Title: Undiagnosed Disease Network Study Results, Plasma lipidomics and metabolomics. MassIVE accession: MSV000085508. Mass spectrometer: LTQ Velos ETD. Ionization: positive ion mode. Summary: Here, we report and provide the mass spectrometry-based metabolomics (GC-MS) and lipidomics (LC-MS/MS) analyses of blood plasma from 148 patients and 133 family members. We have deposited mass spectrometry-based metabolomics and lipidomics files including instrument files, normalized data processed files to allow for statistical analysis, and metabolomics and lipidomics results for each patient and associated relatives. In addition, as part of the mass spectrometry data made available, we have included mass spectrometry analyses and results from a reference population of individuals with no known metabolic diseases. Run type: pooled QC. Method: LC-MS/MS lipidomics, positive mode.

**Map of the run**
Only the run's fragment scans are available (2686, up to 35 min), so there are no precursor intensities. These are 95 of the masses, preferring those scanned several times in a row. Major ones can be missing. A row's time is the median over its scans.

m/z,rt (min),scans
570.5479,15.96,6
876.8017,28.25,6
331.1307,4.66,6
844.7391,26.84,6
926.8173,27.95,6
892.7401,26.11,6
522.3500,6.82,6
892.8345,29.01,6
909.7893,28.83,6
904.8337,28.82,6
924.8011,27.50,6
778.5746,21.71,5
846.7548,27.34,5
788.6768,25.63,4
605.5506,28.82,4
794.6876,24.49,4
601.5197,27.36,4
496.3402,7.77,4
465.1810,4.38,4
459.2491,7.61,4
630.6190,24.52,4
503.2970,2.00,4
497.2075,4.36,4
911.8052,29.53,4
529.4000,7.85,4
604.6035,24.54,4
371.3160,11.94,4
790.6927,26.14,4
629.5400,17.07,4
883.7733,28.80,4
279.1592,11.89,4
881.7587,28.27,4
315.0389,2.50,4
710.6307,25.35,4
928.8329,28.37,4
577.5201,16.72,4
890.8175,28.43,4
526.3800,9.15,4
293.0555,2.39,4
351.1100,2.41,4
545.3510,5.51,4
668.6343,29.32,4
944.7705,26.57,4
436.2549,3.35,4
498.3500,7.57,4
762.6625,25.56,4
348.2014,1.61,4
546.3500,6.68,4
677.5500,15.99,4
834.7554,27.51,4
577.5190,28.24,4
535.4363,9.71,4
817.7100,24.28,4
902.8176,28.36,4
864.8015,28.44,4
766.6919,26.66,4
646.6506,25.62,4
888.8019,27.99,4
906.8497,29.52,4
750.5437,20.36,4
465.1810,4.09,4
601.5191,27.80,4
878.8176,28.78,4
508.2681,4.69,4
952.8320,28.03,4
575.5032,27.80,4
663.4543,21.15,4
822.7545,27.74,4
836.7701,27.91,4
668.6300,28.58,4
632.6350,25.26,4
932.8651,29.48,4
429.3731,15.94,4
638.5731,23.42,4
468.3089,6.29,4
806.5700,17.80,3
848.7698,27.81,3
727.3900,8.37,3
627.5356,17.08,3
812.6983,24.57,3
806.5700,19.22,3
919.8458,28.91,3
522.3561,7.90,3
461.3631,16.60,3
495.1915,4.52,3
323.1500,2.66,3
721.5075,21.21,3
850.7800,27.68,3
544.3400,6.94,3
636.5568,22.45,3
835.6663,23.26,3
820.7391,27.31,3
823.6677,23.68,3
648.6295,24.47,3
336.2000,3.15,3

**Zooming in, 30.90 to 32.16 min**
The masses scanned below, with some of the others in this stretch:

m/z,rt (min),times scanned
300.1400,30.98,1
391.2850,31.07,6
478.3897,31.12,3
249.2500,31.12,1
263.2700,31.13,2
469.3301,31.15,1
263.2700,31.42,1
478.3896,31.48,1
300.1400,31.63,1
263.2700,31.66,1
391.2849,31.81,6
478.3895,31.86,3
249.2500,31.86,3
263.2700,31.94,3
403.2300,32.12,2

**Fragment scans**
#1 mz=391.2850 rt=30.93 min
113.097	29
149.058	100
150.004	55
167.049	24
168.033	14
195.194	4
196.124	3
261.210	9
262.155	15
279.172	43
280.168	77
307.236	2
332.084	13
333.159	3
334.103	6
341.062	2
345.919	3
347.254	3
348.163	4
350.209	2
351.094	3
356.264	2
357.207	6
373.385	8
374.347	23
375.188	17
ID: Tentative composition C24H39O4+. Some main peaks are unassigned, so the spectrum may be mixed.

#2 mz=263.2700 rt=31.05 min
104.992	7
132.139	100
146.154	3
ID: Tentative composition C14H35N2O2+. Estimated probability 0.74.
Fragment ions:
  132.139 C7H18NO+

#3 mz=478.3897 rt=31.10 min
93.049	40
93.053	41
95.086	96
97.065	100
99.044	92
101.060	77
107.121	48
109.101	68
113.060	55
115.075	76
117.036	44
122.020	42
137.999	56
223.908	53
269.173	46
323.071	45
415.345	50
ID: Tentative composition C29H52NO4+. Estimated probability 0.85.
Fragment ions:
  95.086 C7H11+
  97.065 C6H9O+
  99.044 C5H7O2+
  101.060 C5H9O2+
  109.101 C8H13+
  113.060 C6H9O2+
  115.075 C6H11O2+
  415.345 C27H45NO2+•

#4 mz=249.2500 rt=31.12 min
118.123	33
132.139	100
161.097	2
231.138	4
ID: Unknown.

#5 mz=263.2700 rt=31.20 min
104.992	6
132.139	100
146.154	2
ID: Tentative composition C14H35N2O2+. Estimated probability 0.74.
Fragment ions:
  132.139 C7H18NO+

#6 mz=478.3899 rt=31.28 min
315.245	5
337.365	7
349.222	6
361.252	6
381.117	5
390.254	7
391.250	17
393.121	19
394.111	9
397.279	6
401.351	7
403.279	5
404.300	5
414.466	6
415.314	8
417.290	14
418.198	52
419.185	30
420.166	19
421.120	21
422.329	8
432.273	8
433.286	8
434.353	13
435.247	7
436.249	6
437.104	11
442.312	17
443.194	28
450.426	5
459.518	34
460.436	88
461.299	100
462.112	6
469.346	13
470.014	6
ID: Tentative composition C29H52NO4+. Some main peaks are unassigned, so the spectrum may be mixed.

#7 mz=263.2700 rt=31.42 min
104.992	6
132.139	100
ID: Tentative composition C14H35N2O2+. Estimated probability 0.74.
Fragment ions:
  132.139 C7H18NO+

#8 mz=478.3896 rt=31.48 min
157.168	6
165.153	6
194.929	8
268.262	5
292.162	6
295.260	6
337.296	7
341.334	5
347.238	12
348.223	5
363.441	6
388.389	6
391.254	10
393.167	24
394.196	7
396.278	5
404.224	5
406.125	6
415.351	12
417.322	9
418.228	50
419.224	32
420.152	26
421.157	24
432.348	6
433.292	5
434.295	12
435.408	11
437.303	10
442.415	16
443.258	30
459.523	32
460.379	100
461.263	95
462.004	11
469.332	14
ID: Composition C29H52NO4+; not identified further.

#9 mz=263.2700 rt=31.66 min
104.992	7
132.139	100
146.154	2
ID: Tentative composition C14H35N2O2+. Estimated probability 0.74.
Fragment ions:
  132.139 C7H18NO+

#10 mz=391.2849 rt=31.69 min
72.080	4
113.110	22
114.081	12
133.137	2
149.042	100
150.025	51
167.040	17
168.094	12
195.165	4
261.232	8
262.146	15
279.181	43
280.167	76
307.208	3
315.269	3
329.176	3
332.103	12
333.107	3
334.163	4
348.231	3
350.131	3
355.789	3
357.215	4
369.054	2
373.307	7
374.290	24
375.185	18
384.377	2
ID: Composition C24H39O4+; not identified further. A better scan would help confirm this. Some main peaks are unassigned, so the spectrum may be mixed.

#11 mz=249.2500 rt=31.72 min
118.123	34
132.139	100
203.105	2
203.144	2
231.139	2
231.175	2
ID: No annotation.

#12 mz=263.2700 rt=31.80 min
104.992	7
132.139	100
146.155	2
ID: Tentative composition C14H35N2O2+. Estimated probability 0.74.
Fragment ions:
  132.139 C7H18NO+

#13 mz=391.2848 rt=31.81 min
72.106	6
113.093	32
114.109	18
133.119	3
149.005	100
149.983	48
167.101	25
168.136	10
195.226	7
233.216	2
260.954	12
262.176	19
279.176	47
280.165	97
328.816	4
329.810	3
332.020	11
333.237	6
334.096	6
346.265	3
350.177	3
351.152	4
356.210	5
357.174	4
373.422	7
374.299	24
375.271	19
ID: Composition C24H39O4+; not identified further. A better scan would help confirm this. Some main peaks are unassigned, so the spectrum may be mixed.

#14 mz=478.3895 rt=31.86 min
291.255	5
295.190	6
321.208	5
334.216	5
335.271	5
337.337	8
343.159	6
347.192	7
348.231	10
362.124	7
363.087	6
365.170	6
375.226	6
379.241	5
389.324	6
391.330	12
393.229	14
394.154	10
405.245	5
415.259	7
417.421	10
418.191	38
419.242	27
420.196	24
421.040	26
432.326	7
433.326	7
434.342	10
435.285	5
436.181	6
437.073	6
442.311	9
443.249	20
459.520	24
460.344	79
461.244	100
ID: Tentative composition C29H52NO4+. Some main peaks are unassigned, so the spectrum may be mixed.

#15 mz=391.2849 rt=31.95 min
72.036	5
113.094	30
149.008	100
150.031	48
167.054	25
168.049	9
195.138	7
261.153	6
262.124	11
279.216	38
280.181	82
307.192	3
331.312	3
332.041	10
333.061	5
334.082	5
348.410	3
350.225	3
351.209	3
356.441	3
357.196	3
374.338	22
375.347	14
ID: Composition C24H39O4+; not identified further. A better scan would help confirm this. Some main peaks are unassigned, so the spectrum may be mixed.

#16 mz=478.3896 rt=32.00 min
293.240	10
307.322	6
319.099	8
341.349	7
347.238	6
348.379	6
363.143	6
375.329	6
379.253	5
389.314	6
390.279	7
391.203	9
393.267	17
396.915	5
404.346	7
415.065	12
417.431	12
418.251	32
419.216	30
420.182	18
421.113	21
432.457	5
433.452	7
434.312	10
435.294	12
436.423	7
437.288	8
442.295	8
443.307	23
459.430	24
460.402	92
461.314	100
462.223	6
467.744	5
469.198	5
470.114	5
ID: Composition C29H52NO4+; not identified further. A better scan would help confirm this. Some main peaks are unassigned, so the spectrum may be mixed.

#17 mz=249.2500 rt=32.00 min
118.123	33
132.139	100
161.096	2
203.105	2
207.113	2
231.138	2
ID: Unassigned.

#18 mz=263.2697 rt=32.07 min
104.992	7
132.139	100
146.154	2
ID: Tentative composition C14H35N2O2+. Estimated probability 0.74.
Fragment ions:
  132.139 C7H18NO+

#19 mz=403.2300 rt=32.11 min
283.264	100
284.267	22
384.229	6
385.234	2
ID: Candidate ion formulas, none certain: C24H35O3S+, score 0.25.

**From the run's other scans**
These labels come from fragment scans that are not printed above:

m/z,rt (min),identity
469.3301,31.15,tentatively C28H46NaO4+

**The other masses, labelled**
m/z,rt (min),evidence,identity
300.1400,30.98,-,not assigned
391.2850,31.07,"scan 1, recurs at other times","tentatively C24H39O4+ (the spectrum may be mixed) (perhaps background, or a peak's tail)"
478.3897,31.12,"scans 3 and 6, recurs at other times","tentatively C29H52NO4+ (perhaps background, or a peak's tail)"
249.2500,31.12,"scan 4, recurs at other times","not assigned (perhaps background, or a peak's tail)"
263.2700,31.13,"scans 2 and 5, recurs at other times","tentatively C14H35N2O2+ (perhaps background, or a peak's tail)"
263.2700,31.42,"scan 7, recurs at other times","tentatively C14H35N2O2+ (perhaps background, or a peak's tail)"
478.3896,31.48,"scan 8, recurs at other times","probably C29H52NO4+ (perhaps background, or a peak's tail)"
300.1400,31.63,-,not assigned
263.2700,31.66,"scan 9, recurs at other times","tentatively C14H35N2O2+ (perhaps background, or a peak's tail)"
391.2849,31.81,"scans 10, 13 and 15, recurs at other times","probably C24H39O4+ (the spectrum may be mixed) (perhaps background, or a peak's tail)"
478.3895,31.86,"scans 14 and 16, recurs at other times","tentatively C29H52NO4+ (the spectrum may be mixed) (perhaps background, or a peak's tail)"
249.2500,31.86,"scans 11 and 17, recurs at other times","not assigned (perhaps background, or a peak's tail)"
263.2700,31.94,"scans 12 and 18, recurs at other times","tentatively C14H35N2O2+ (perhaps background, or a peak's tail)"
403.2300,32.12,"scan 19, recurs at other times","not assigned (perhaps background, or a peak's tail)"